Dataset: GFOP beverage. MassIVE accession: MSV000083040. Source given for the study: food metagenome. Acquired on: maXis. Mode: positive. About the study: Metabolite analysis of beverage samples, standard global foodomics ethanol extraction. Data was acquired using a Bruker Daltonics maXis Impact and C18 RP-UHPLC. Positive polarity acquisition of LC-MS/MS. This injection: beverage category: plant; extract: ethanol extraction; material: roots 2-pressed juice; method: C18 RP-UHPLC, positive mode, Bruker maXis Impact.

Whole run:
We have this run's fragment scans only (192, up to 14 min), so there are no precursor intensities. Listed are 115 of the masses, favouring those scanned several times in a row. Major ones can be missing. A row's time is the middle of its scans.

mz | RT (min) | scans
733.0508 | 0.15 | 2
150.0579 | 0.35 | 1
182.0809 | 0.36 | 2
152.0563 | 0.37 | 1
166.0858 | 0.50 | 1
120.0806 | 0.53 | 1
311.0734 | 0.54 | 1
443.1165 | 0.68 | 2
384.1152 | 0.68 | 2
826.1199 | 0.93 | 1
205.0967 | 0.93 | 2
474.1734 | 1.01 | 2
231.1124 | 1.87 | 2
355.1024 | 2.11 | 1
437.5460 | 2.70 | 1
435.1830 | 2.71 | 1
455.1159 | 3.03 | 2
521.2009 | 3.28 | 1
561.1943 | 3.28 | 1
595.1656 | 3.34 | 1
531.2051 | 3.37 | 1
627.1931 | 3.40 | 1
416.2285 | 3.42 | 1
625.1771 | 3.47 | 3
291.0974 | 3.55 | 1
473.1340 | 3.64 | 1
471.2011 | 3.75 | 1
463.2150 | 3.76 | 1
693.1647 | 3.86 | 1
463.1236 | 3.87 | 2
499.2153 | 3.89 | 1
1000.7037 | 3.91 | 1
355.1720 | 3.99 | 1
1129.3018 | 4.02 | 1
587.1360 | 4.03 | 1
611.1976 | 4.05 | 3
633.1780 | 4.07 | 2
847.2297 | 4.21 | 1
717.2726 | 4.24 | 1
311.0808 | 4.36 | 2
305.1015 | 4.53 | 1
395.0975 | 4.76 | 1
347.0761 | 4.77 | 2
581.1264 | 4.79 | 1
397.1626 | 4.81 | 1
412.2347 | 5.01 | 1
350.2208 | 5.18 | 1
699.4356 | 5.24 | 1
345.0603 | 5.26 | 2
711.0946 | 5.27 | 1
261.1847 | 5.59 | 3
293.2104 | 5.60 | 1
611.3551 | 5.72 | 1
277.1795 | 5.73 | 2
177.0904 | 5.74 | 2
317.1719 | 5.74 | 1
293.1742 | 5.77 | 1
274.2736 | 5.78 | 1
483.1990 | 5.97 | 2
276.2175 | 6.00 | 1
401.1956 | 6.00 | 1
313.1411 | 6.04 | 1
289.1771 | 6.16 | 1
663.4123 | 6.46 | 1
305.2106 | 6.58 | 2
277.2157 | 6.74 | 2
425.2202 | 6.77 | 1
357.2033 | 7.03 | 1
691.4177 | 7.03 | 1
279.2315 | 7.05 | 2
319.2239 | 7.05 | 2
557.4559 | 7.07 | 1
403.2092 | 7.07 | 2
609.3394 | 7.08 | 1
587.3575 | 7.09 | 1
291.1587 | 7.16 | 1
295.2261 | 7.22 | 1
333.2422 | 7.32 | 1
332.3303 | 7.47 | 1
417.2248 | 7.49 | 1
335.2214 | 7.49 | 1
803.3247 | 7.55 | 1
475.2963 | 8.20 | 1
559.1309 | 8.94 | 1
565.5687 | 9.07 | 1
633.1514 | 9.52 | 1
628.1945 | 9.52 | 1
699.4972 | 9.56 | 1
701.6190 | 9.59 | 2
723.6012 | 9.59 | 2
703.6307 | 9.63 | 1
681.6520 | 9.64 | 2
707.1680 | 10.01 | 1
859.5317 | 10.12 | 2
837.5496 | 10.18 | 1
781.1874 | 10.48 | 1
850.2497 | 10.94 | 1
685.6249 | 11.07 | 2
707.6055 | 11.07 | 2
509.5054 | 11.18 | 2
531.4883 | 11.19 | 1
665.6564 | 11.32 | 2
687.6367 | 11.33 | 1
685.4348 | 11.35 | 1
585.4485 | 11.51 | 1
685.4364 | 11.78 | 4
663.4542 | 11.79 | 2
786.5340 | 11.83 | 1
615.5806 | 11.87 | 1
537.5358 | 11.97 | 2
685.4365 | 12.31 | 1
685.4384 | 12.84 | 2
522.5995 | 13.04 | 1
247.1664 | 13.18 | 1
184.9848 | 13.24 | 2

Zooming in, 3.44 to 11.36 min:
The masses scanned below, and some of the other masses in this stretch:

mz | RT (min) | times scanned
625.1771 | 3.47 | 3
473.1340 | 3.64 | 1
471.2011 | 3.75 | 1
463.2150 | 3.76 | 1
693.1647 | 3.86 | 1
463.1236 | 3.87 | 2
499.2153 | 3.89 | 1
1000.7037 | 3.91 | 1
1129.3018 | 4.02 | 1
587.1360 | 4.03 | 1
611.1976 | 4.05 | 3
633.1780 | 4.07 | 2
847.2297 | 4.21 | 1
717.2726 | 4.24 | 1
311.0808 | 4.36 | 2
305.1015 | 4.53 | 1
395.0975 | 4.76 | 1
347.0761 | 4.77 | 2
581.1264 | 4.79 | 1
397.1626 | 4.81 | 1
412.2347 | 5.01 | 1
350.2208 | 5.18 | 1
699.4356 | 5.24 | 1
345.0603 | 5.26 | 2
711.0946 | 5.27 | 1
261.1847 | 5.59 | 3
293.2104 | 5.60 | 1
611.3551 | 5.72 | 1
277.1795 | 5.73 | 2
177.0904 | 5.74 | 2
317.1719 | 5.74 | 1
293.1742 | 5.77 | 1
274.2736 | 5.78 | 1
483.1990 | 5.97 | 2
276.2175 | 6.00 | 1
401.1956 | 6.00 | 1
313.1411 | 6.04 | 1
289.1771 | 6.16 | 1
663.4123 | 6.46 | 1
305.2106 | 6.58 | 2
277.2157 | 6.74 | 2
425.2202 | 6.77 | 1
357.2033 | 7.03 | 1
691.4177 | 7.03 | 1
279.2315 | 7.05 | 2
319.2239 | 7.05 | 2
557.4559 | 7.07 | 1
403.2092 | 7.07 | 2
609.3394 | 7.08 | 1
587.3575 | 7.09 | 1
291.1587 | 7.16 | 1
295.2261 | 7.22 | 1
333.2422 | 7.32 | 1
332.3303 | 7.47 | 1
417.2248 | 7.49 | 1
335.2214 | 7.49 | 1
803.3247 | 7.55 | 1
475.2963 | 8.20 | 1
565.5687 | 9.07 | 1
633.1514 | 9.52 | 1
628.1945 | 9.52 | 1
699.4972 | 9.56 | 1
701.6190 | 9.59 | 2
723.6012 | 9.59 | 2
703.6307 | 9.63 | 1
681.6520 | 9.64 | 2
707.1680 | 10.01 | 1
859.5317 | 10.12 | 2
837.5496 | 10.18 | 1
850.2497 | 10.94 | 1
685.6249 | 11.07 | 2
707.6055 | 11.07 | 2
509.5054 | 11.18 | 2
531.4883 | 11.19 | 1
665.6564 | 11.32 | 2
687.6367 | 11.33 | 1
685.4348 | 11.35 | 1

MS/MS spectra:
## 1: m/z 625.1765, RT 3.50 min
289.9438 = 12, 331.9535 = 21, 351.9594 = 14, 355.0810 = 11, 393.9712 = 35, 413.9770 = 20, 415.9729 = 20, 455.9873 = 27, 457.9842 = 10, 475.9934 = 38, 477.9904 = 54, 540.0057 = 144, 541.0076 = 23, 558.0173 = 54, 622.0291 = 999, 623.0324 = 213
Ion formula C28H33O16+; adduct and structure open. Some main peaks are unassigned, so the spectrum may be mixed.

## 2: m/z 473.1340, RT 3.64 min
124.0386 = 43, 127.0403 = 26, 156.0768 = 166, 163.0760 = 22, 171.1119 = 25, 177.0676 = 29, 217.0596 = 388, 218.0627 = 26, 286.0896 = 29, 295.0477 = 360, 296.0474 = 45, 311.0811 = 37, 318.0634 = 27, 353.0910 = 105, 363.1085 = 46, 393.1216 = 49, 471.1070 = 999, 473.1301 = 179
Likely formula C18H24N4O9S ([M+H]+, ion C18H25N4O9S+). A better scan would help confirm this.
Annotated peaks:
  473.1301 C18H25N4O9S+ precursor
  296.0474 C15H10N3O2S+
  156.0768 C6H10N3O2+
  124.0386 C6H6NO2+
Candidates for C18H24N4O9S [M+H]+, with the chance of each:
  COc1cc(NS(=O)(=O)c2ccc(NC3OC(CO)C(O)C(O)C3O)cc2)nc(OC)n1 (in silico): 15%
  something else: 85%

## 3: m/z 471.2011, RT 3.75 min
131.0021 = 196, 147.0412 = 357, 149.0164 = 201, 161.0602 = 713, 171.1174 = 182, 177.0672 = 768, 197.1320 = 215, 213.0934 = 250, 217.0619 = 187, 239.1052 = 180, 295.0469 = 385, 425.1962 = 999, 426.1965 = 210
[M+H]+ of C26H30O8, probably Limonin, CC1(C)OC2CC(=O)OCC23C1CC(=O)C1(C)C3CCC2(C)C(c3ccoc3)OC(=O)C3OC321.

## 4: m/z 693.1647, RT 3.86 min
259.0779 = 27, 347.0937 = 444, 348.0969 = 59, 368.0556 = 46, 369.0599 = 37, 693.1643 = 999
Likely formula C29H34O18 ([M+Na]+, ion C29H34NaO18+). Class: Flavonoids.
Annotated peaks:
  693.1643 C29H34NaO18+ precursor
  369.0599 C19H13O8+
  347.0937 C12H20NaO10+
  259.0779 C9H16NaO7+
Candidates for C29H34O18 [M+Na]+, with the chance of each:
  COc1cc(-c2oc3cc(O)c(OC)c(O)c3c(=O)c2OC2OC(COC3OC(CO)C(O)C(O)C3O)C(O)C(O)C2O)ccc1O: 11%
  COc1cc(-c2oc3cc(O)cc(O)c3c(=O)c2OC2OC(COC3OC(CO)C(O)C(O)C3O)C(O)C(O)C2O)cc(OC)c1O: 7%
  something else: 82%

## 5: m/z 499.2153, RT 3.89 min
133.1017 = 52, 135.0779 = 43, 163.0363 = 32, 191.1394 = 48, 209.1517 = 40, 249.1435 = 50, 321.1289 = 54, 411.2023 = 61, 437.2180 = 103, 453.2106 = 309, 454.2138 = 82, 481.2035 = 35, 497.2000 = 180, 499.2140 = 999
Losses from the precursor: H2O to 481.2035, CH2O2 to 453.2106. Small ions: 133.1017 C10H13+.

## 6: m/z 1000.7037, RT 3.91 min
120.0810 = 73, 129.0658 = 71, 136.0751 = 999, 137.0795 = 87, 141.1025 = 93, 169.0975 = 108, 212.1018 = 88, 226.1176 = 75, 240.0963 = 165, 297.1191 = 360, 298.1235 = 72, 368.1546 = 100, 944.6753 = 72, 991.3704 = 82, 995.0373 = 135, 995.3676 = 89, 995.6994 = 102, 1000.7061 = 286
Small ions: 141.1025 C7H13N2O+, 120.0810 C8H10N+.

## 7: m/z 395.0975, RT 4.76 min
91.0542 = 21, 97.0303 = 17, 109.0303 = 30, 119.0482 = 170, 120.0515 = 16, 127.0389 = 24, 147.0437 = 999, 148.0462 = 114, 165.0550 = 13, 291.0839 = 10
Ion formula probably C18H19O10+.
Annotated peaks:
  147.0437 C9H7O2+
  119.0482 C8H7O+

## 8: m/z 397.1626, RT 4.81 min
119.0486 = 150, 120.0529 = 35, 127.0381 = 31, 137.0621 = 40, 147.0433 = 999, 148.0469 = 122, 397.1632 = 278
Formula candidates: C15H29N2O8S+, score 0.19.

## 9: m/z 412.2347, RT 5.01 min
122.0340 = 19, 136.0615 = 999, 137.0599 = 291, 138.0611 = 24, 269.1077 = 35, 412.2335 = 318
[M+H]+ of C22H29N5O3; best candidate, uncertain: CCCCCC(CC(=O)CCc1ccc(O)c(OC)c1)n1cnc2c(N)ncnc21.
Annotated peaks:
  412.2335 C22H30N5O3+ precursor
  137.0599 C8H9O2+
  136.0615 C5H6N5+
Candidates for C22H29N5O3 [M+H]+, with the chance of each:
  CCCCCC(CC(=O)CCc1ccc(O)c(OC)c1)n1cnc2c(N)ncnc21: 65%
  something else: 35%

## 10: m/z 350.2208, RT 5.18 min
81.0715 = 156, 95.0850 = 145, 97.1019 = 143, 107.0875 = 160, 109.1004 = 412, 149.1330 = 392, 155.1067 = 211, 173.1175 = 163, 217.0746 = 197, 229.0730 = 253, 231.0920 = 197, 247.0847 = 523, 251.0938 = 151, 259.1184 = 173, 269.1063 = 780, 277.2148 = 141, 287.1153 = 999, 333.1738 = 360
Small ions: 173.1175 C9H17O3+, 155.1067 C9H15O2+, 149.1330 C11H17+, 109.1004 C8H13+, 95.0850 C7H11+.

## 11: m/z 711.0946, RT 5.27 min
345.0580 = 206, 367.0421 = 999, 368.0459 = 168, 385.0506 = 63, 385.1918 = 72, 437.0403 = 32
Likely formula C17H12O8 ([2M+Na]+, ion C34H24NaO16+). Another ion of the same compound would help confirm this.

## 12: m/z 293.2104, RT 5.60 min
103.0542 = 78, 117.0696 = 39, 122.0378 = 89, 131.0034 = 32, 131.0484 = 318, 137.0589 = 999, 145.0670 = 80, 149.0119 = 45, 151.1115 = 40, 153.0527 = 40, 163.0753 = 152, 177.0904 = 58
Likely formula C18H28O3 ([M+H]+, ion C18H29O3+).
Annotated peaks:
  177.0904 C11H13O2+
  163.0753 C10H11O2+
  151.1115 C10H15O+
  137.0589 C8H9O2+
  131.0484 C9H7O+
  103.0542 C8H7+
Candidates for C18H28O3 [M+H]+, with the chance of each:
  [7]-Paradol, CCCCCCCCC(=O)CCc1ccc(O)c(OC)c1: 29%
  1-(4-hydroxy-3-methoxyphenyl)-9-methyldecan-3-one, COc1cc(CCC(=O)CCCCCC(C)C)ccc1O: 8%
  something else: 63%

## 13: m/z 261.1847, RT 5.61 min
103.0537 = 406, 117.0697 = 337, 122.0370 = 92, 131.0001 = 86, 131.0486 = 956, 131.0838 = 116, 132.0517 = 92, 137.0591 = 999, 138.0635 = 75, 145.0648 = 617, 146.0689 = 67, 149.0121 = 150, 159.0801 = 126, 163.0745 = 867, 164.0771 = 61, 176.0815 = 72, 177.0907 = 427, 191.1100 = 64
[M+H-H2O]+ of C17H26O3; best candidate, uncertain: Paradol, CCCCCCCC(=O)CCc1ccc(O)c(OC)c1.
Annotated peaks:
  177.0907 C11H13O2+ (C6H12 lost)
  163.0745 C10H11O2+ (C7H14 lost)
  159.0801 C11H11O+
  145.0648 C10H9O+
  137.0591 C8H9O2+
  131.0486 C9H7O+
  117.0697 C9H9+
  103.0537 C8H7+
Candidates for C17H26O3 [M+H-H2O]+, with the chance of each:
  Paradol, CCCCCCCC(=O)CCc1ccc(O)c(OC)c1: 67%
  something else: 33%

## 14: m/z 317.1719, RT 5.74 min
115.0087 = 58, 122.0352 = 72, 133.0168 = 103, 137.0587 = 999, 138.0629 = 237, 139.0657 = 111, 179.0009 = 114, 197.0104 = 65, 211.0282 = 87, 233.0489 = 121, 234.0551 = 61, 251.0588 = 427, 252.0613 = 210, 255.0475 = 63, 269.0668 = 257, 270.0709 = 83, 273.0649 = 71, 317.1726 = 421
Probably not a sample metabolite as such: calcium adduct ion, CaC11H30N2O4Na+.

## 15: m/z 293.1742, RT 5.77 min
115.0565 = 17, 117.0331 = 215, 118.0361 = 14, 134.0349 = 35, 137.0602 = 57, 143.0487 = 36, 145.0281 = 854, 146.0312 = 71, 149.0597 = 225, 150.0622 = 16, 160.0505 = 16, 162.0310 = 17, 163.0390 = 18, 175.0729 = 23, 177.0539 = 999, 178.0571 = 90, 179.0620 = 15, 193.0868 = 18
[M+H]+ of C17H24O4, probably 5-hydroxy-1-(4-hydroxy-3-methoxyphenyl)dec-1-en-3-one, CCCCCC(O)CC(=O)C=Cc1ccc(O)c(OC)c1.
Annotated peaks:
  177.0539 C10H9O3+ feruloyl acylium
  149.0597 C9H9O2+ (piece *C=Cc1ccc(O)c(OC)c1)
  145.0281 C9H5O2+
  137.0602 C8H9O2+
  117.0331 C8H5O+
Candidates for C17H24O4 [M+H]+, with the chance of each:
  5-hydroxy-1-(4-hydroxy-3-methoxyphenyl)dec-1-en-3-one, CCCCCC(O)CC(=O)C=Cc1ccc(O)c(OC)c1: 71%
  something else: 29%

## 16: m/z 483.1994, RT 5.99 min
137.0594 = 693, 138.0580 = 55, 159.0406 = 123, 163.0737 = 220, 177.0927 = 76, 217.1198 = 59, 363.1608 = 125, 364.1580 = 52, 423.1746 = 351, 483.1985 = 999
[M+Na]+ of C25H32O8; best candidate, uncertain: Diacetoxy-1,7-bis-(4-hydroxy-3-methoxy-phenyl)heptane, COc1cc(CCC(CC(CCc2ccc(O)c(OC)c2)OC(C)=O)OC(C)=O)ccc1O.
Annotated peaks:
  483.1985 C25H32NaO8+ precursor
  423.1746 C23H28NaO6+ (C2H4O2 lost)
  217.1198 C12H18NaO2+
  159.0406 C8H8NaO2+
  137.0594 C8H9O2+
Candidates for C25H32O8 [M+Na]+, with the chance of each:
  Diacetoxy-1,7-bis-(4-hydroxy-3-methoxy-phenyl)heptane, COc1cc(CCC(CC(CCc2ccc(O)c(OC)c2)OC(C)=O)OC(C)=O)ccc1O: 68%
  something else: 32%

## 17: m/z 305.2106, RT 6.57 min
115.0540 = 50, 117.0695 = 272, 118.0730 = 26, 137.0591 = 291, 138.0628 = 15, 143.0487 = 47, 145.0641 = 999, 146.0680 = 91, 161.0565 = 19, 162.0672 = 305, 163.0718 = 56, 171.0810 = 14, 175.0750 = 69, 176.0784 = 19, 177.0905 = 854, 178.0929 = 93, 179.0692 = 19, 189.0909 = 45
[M+H-H2O]+ of C19H30O4, probably 8-Gingerol, CCCCCCCC(O)CC(=O)CCc1ccc(O)c(OC)c1.
Annotated peaks:
  189.0909 C12H13O2+
  177.0905 C11H13O2+
  175.0750 C11H11O2+
  162.0672 C10H10O2+•
  145.0641 C10H9O+
  143.0487 C10H7O+
  137.0591 C8H9O2+ (piece *Cc1ccc(O)c(OC)c1)
  117.0695 C9H9+
  115.0540 C9H7+
Candidates for C19H30O4 [M+H-H2O]+, with the chance of each:
  8-Gingerol, CCCCCCCC(O)CC(=O)CCc1ccc(O)c(OC)c1: 73%
  something else: 27%

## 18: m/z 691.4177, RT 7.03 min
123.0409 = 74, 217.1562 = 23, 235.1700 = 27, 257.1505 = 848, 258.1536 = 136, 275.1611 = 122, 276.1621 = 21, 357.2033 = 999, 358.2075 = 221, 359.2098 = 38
Ion formula probably C40H60NaO8+.
Annotated peaks:
  275.1611 C15H24NaO3+
  257.1505 C15H22NaO2+
  123.0409 C5H8NaO2+

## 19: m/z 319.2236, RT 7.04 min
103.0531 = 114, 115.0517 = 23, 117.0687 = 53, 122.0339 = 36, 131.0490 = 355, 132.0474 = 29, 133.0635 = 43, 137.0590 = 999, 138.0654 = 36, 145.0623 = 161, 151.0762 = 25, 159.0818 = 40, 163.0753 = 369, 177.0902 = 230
Likely formula C20H30O3 ([M+H]+, ion C20H31O3+).
Annotated peaks:
  177.0902 C11H13O2+
  163.0753 C10H11O2+
  137.0590 C8H9O2+
  133.0635 C9H9O+
  131.0490 C9H7O+
  117.0687 C9H9+
  103.0531 C8H7+
Candidates for C20H30O3 [M+H]+, with the chance of each:
  1-(4-hydroxy-3-methoxyphenyl)-11-methyldodec-9-en-3-one, COc1cc(CCC(=O)CCCCCC=CC(C)C)ccc1O: 12%
  1-(4-hydroxy-3-methoxyphenyl)-11-methyldodec-8-en-3-one, COc1cc(CCC(=O)CCCCC=CCC(C)C)ccc1O: 6%
  1-(4-hydroxy-3-methoxyphenyl)-10-methyldodec-8-en-3-one, CCC(C)C=CCCCCC(=O)CCc1ccc(O)c(OC)c1: 6%
  something else: 76%

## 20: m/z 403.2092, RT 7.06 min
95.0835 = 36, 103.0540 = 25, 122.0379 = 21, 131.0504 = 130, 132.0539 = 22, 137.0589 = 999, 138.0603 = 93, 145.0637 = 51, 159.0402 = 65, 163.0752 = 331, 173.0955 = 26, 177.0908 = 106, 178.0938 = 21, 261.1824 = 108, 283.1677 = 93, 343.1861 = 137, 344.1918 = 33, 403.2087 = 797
Likely Diacetoxy-6-gingerdiol, CCCCCC(CC(CCc1ccc(O)c(OC)c1)OC(C)=O)OC(C)=O or a close isomer (C21H32O6, [M+Na]+).
Annotated peaks:
  403.2087 C21H32NaO6+ precursor
  343.1861 C19H28NaO4+ (C2H4O2 lost)
  261.1824 C15H26NaO2+
  177.0908 C11H13O2+
  163.0752 C10H11O2+
  159.0402 C8H8NaO2+
  145.0637 C10H9O+
  137.0589 C8H9O2+

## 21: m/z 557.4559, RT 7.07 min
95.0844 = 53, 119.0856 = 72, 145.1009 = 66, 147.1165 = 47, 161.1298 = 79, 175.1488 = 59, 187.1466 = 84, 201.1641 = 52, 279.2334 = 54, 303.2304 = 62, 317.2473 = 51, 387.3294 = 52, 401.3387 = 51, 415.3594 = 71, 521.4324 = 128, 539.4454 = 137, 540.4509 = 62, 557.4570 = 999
Ion formula C36H61O4+; adduct and structure open.
Annotated peaks:
  557.4570 C36H61O4+ precursor
  539.4454 C36H59O3+ (H2O lost)
  521.4324 C36H57O2+ (2 H2O lost)
  401.3387 C27H45O2+
  317.2473 C21H33O2+
  303.2304 C20H31O2+
  201.1641 C15H21+
  187.1466 C14H19+
  147.1165 C11H15+
  145.1009 C11H13+
  119.0856 C9H11+
  95.0844 C7H11+

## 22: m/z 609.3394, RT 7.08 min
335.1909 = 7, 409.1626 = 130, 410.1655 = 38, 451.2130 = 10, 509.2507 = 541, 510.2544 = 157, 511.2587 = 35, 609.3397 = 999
Ion formula probably C34H50NaO8+.
Annotated peaks:
  609.3397 C34H50NaO8+ precursor
  509.2507 C28H38NaO7+
  409.1626 C22H26NaO6+
Candidates for C34H50O8 [M+Na]+, with the chance of each:
  CCCCCC(O)CC(=O)CCc1cc(OC)c(O)c(-c2cc(CCC(=O)CC(O)CCCCC)cc(OC)c2O)c1: 11%
  CCCCCC(O)CC(=O)CCc1cc(OC)c(O)cc1-c1cc(O)c(OC)cc1CCC(=O)CC(O)CCCCC: 3%
  something else: 86%

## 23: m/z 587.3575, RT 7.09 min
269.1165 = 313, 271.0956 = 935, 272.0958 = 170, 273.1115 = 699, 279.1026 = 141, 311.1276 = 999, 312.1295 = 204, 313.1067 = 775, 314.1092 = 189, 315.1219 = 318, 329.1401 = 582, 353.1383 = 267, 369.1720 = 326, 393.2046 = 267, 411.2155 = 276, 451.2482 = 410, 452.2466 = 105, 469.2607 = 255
[M+H]+ of C34H50O8; best candidate, uncertain: CCCCCC(O)CC(=O)CCc1cc(OC)c(O)c(-c2cc(CCC(=O)CC(O)CCCCC)cc(OC)c2O)c1.
Annotated peaks:
  411.2155 C25H31O5+
  315.1219 C18H19O5+
  313.1067 C18H17O5+
  311.1276 C19H19O4+
  273.1115 C16H17O4+
  271.0956 C16H15O4+
  269.1165 C17H17O3+
Candidates for C34H50O8 [M+H]+, with the chance of each:
  CCCCCC(O)CC(=O)CCc1cc(OC)c(O)c(-c2cc(CCC(=O)CC(O)CCCCC)cc(OC)c2O)c1: 56%
  CCCCCC(O)CC(=O)CCc1cc(OC)c(O)cc1-c1cc(O)c(OC)cc1CCC(=O)CC(O)CCCCC: 10%
  something else: 34%

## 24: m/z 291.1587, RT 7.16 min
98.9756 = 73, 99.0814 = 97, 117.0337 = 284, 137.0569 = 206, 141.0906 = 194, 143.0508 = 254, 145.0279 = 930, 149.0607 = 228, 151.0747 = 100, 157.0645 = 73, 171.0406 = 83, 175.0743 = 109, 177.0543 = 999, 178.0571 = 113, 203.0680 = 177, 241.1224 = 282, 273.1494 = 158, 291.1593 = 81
[M+H]+ of C17H22O4, probably 1-Dehydro-[6]-gingerdione, CCCCCC(O)=CC(=O)C=Cc1ccc(O)c(OC)c1.
Annotated peaks:
  291.1593 C17H23O4+ precursor
  241.1224 C16H17O2+
  177.0543 C10H9O3+ feruloyl acylium
  175.0743 C11H11O2+
  157.0645 C11H9O+
  151.0747 C9H11O2+ (piece *C=Cc1ccc(O)c(OC)c1)
  145.0279 C9H5O2+
  141.0906 C8H13O2+ (piece *C(=O)C=C(O)CCCCC)
  117.0337 C8H5O+
Candidates for C17H22O4 [M+H]+, with the chance of each:
  1-Dehydro-[6]-gingerdione, CCCCCC(O)=CC(=O)C=Cc1ccc(O)c(OC)c1: 73%
  something else: 27%

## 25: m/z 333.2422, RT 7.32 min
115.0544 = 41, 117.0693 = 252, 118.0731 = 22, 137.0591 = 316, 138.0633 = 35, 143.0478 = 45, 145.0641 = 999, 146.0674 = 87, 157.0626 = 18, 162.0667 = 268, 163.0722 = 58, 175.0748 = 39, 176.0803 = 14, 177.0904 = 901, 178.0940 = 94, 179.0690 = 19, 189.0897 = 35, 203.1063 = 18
Level 2: 10-Gingerol | C21H34O4 | [M+H-H2O]+ | CCCCCCCCCC(O)CC(=O)CCc1ccc(O)c(OC)c1 Branching and double-bond position are not determined by this spectrum.
Annotated peaks:
  177.0904 C11H13O2+
  162.0667 C10H10O2+•
  145.0641 C10H9O+
  137.0591 C8H9O2+
  117.0693 C9H9+

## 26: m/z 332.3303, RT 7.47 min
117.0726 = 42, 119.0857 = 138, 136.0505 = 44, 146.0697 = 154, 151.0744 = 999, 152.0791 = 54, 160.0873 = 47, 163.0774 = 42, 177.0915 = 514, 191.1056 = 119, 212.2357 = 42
Ion formula C23H42N+; adduct and structure open. A better scan would help confirm this. Some main peaks are unassigned, so the spectrum may be mixed.

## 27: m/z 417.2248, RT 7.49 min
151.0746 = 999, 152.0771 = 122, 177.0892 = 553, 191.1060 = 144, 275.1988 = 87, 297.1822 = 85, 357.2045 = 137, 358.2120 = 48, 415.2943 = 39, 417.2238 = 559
Likely CCCCCC(CC(CCc1ccc(OC)c(OC)c1)OC(C)=O)OC(C)=O or a close isomer (C22H34O6, [M+Na]+). Class: Fatty Acyls.
Annotated peaks:
  417.2238 C22H34NaO6+ precursor
  297.1822 C18H26NaO2+
  191.1060 C12H15O2+
  151.0746 C9H11O2+

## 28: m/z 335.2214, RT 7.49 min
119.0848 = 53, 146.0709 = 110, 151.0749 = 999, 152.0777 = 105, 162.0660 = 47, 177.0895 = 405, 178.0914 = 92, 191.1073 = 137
Ion formula C20H31O4+; adduct and structure open.
Annotated peaks:
  177.0895 C11H13O2+
  151.0749 C9H11O2+
  119.0848 C9H11+

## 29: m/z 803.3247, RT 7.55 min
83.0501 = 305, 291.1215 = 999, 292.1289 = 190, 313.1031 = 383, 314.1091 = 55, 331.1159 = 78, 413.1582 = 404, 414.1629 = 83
Ion formula C42H52NaO14+; adduct and structure open. Class: Benzodioxoles.
Annotated peaks:
  313.1031 C16H18NaO5+
  291.1215 C16H19O5+

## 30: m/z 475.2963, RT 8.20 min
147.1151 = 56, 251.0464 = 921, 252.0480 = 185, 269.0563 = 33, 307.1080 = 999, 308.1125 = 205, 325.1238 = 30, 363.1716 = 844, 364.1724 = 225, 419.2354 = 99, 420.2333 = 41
Likely formula C28H43O4P ([M+H]+, ion C28H44O4P+).
Annotated peaks:
  419.2354 C24H36O4P+ (C4H8 lost)
  363.1716 C20H28O4P+
  307.1080 C16H20O4P+
  251.0464 C12H12O4P+

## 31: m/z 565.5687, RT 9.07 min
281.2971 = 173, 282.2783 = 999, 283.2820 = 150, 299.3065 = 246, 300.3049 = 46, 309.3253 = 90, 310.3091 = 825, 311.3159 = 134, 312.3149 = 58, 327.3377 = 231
Tentatively N-[2-(hexadecanoylamino)ethyl]octadecanamide, CCCCCCCCCCCCCCCCCC(=O)NCCNC(=O)CCCCCCCCCCCCCCC or a related isomer (C36H72N2O2, [M+H]+). Class: Fatty Acyls.
Annotated peaks:
  327.3377 C20H43N2O+
  310.3091 C20H40NO+
  309.3253 C20H41N2+
  299.3065 C18H39N2O+
  282.2783 C18H36NO+
Candidates for C36H72N2O2 [M+H]+, with the chance of each:
  N-[2-(hexadecanoylamino)ethyl]octadecanamide, CCCCCCCCCCCCCCCCCC(=O)NCCNC(=O)CCCCCCCCCCCCCCC: 43%
  something else: 57%

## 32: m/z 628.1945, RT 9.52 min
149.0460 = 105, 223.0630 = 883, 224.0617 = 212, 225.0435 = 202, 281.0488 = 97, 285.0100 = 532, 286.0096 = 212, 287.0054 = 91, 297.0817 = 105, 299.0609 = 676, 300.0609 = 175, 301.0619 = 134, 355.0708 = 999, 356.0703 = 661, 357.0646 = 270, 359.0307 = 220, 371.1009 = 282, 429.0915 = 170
Reads as siloxane background ion.

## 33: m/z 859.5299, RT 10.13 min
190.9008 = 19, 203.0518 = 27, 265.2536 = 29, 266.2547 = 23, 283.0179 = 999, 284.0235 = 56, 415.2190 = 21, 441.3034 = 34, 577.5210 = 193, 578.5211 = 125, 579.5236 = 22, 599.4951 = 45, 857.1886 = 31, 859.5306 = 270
Likely formula C43H81O13P ([M+Na]+, ion C43H81NaO13P+). Class: Glycerophospholipids.
Annotated peaks:
  859.5306 C43H81NaO13P+ precursor
  283.0179 C6H13NaO9P+

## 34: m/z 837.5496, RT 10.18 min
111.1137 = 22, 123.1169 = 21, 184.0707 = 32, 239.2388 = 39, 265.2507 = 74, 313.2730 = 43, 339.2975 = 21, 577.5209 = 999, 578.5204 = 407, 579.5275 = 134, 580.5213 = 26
Elutes with scan 33, and together they fit one molecule, C43H81O13P, as [M+Na]+ there and [M+H]+ here. So this ion is probably C43H82O13P+.
Annotated peaks:
  577.5209 C37H69O4+
  313.2730 C19H37O3+
  265.2507 C18H33O+

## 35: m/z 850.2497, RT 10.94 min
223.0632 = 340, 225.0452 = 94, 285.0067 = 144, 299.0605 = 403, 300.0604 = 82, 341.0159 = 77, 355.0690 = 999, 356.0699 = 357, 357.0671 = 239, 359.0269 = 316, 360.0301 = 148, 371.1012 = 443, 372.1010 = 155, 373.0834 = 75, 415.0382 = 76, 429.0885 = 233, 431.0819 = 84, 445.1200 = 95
Reads as siloxane background ion.

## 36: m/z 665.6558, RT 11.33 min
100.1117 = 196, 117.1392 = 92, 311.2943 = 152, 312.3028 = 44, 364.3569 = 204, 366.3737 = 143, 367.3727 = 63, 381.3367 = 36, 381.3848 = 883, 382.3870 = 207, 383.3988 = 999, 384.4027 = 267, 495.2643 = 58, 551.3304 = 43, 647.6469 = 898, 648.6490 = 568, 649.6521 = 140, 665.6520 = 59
Likely formula C42H84N2O3 ([M+H]+, ion C42H85N2O3+).
Annotated peaks:
  665.6520 C42H85N2O3+ precursor
  647.6469 C42H83N2O2+ (H2O lost)
  383.3988 C24H51N2O+
  381.3848 C24H49N2O+
  366.3737 C24H48NO+
  364.3569 C24H46NO+
  311.2943 C20H39O2+
  117.1392 C6H17N2+
  100.1117 C6H14N+
Candidates for C42H84N2O3 [M+H]+, with the chance of each:
  CCCCCCCCCCCCCCCCCC(=O)NCCCCCCNC(=O)CCCCCCCCCCC(O)CCCCCC (in silico): 19%
  something else: 81%

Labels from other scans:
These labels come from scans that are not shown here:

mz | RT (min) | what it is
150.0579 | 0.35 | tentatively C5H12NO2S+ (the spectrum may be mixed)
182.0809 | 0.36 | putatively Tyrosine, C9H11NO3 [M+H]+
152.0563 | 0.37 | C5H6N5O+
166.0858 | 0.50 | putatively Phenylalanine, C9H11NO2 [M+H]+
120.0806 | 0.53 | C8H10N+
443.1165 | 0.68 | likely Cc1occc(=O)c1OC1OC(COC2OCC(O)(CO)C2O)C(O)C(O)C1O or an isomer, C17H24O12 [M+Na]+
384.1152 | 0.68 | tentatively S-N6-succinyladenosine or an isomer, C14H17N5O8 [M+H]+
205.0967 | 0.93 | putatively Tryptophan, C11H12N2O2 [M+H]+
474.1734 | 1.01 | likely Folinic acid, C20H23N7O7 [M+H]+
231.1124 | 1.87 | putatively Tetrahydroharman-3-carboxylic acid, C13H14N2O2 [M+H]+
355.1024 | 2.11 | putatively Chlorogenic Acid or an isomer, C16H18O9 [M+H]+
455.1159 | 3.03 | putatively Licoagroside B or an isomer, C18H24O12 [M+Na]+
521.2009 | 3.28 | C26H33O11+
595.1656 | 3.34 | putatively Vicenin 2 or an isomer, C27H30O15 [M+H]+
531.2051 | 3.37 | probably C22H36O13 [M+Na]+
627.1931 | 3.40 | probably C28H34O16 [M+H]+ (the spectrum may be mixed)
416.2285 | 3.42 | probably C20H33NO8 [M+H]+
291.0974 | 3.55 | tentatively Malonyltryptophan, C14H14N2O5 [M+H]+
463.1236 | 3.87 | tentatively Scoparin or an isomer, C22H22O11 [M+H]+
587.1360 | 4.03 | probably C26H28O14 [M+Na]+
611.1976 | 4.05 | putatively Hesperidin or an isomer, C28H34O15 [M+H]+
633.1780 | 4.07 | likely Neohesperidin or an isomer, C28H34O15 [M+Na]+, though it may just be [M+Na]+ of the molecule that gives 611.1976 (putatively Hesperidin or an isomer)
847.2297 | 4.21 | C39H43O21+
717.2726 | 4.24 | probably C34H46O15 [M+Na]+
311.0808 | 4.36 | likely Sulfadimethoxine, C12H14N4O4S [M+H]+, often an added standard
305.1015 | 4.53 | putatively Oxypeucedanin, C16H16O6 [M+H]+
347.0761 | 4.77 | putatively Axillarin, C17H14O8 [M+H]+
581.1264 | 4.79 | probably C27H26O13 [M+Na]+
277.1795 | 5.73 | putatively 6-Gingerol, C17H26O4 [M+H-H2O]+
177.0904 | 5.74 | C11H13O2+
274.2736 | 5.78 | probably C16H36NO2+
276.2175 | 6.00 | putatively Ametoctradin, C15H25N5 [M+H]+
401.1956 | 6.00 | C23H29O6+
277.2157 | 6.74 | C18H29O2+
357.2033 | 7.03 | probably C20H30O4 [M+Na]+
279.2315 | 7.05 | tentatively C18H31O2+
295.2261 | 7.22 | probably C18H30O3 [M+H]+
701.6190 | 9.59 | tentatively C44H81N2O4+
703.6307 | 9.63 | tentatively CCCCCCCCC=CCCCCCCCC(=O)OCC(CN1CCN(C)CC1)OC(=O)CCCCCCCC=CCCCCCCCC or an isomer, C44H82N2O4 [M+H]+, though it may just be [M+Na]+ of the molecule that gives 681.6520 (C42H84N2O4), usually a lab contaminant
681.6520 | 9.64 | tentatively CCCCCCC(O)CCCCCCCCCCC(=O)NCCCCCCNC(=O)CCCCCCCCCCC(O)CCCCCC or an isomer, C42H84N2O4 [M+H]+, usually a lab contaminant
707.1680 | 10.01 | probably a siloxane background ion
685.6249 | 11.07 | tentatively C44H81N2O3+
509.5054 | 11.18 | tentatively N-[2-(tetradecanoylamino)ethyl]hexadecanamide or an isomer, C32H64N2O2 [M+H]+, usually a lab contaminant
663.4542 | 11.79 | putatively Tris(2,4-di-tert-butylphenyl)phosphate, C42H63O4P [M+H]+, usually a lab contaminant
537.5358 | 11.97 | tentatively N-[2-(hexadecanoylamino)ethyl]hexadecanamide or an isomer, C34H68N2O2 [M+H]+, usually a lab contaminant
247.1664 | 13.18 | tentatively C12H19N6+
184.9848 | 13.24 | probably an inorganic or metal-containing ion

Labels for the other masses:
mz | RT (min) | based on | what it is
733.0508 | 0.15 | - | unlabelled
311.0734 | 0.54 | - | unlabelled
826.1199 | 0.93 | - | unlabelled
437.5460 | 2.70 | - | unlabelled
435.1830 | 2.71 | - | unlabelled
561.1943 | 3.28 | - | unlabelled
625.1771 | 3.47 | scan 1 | probably C28H33O16+ (the spectrum may be mixed)
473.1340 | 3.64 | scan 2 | probably C18H24N4O9S [M+H]+
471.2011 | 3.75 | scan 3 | likely Limonin, C26H30O8 [M+H]+
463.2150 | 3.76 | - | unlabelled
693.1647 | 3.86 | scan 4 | probably C29H34O18 [M+Na]+
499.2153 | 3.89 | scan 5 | unlabelled
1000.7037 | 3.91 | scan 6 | unlabelled
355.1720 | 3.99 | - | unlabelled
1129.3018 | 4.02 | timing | probably [2M+H]+ of the molecule that gives 587.1360 (C26H28O14)
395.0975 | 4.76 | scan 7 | tentatively C18H19O10+
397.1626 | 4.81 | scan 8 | unlabelled
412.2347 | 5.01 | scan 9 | tentatively CCCCCC(CC(=O)CCc1ccc(O)c(OC)c1)n1cnc2c(N)ncnc21, C22H29N5O3 [M+H]+
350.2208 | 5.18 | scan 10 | unlabelled
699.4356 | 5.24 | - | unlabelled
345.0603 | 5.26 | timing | probably [M+H]+ of the molecule that gives 711.0946 (C17H12O8)
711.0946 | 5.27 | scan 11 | probably C17H12O8 [2M+Na]+
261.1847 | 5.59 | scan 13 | tentatively Paradol, C17H26O3 [M+H-H2O]+
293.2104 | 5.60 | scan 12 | probably C18H28O3 [M+H]+
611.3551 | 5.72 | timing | probably [2M+Na]+ of the molecule that gives 277.1795 (putatively 6-Gingerol)
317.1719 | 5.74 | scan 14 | probably a calcium adduct ion
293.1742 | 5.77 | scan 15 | likely 5-hydroxy-1-(4-hydroxy-3-methoxyphenyl)dec-1-en-3-one, C17H24O4 [M+H]+
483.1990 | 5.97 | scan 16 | tentatively Diacetoxy-1,7-bis-(4-hydroxy-3-methoxy-phenyl)heptane, C25H32O8 [M+Na]+
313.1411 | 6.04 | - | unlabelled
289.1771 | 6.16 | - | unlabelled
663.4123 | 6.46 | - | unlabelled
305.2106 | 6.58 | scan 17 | likely 8-Gingerol, C19H30O4 [M+H-H2O]+
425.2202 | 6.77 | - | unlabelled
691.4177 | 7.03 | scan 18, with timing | probably [2M+Na]+ of the molecule that gives 357.2033 (C20H30O4)
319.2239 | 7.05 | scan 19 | probably C20H30O3 [M+H]+
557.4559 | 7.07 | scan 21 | C36H61O4+
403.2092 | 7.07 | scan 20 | likely Diacetoxy-6-gingerdiol or an isomer, C21H32O6 [M+Na]+
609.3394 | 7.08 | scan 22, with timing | probably [M+Na]+ of the molecule that gives 587.3575 (C34H50O8)
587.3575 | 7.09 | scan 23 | tentatively CCCCCC(O)CC(=O)CCc1cc(OC)c(O)c(-c2cc(CCC(=O)CC(O)CCCCC)cc(OC)c2O)c1, C34H50O8 [M+H]+
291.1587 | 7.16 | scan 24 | likely 1-Dehydro-[6]-gingerdione, C17H22O4 [M+H]+
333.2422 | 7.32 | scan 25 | putatively 10-Gingerol or an isomer, C21H34O4 [M+H-H2O]+
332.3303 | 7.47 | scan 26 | probably C23H42N+ (the spectrum may be mixed)
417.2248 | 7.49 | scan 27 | likely CCCCCC(CC(CCc1ccc(OC)c(OC)c1)OC(C)=O)OC(C)=O or an isomer, C22H34O6 [M+Na]+
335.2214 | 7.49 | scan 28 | C20H31O4+
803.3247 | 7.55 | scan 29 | C42H52NaO14+
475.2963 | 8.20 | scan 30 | probably C28H43O4P [M+H]+
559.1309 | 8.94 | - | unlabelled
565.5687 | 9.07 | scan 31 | tentatively N-[2-(hexadecanoylamino)ethyl]octadecanamide or an isomer, C36H72N2O2 [M+H]+, usually a lab contaminant
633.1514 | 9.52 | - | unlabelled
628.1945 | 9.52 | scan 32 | probably a siloxane background ion
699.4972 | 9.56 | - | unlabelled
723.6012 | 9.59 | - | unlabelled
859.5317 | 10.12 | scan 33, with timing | probably [M+Na]+ of the molecule that gives 837.5496 (C43H81O13P)
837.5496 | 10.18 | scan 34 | probably C43H81O13P [M+H]+
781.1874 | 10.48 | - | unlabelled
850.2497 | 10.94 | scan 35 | probably a siloxane background ion
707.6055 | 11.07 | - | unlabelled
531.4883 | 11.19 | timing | probably [M+Na]+ of the molecule that gives 509.5054 (C32H64N2O2), usually a lab contaminant
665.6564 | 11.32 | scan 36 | probably C42H84N2O3 [M+H]+
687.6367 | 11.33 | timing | probably [M+Na]+ of the molecule that gives 665.6564 (C42H84N2O3)
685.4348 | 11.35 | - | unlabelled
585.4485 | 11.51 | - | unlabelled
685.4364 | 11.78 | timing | probably [M+Na]+ of the molecule that gives 663.4542 (putatively Tris(2,4-di-tert-butylphenyl)phosphate), usually a lab contaminant
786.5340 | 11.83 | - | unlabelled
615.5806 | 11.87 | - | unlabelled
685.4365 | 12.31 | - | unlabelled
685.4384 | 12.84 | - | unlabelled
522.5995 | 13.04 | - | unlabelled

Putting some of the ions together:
- At 4.03 min, 2 masses probably come from one molecule, C26H28O14: 587.1360 [M+Na]+ and 1129.3018 [2M+H]+.
- At 5.27 min, 2 masses probably come from one molecule, C17H12O8: 711.0946 [2M+Na]+ and 345.0603 [M+H]+.
- At 5.73 min, 2 masses probably come from one molecule, putatively 6-Gingerol (C17H26O4): 277.1795 [M+H-H2O]+ and 611.3551 [2M+Na]+.
- At 7.03 min, 2 masses probably come from one molecule, C20H30O4: 357.2033 [M+Na]+ and 691.4177 [2M+Na]+.
- At 7.09 min, 2 masses probably come from one molecule, tentatively CCCCCC(O)CC(=O)CCc1cc(OC)c(O)c(-c2cc(CCC(=O)CC(O)CCCCC)cc(OC)c2O)c1 (C34H50O8): 587.3575 [M+H]+ and 609.3394 [M+Na]+.
- At 10.18 min, 2 masses probably come from one molecule, C43H81O13P: 837.5496 [M+H]+ and 859.5317 [M+Na]+.
- At 11.18 min, 2 masses probably come from one molecule, tentatively N-[2-(tetradecanoylamino)ethyl]hexadecanamide or an isomer (C32H64N2O2), usually a lab contaminant: 509.5054 [M+H]+ and 531.4883 [M+Na]+.
- At 11.32 min, 2 masses probably come from one molecule, C42H84N2O3: 665.6564 [M+H]+ and 687.6367 [M+Na]+.
- At 11.79 min, 2 masses probably come from one molecule, putatively Tris(2,4-di-tert-butylphenyl)phosphate (C42H63O4P), usually a lab contaminant: 663.4542 [M+H]+ and 685.4364 [M+Na]+.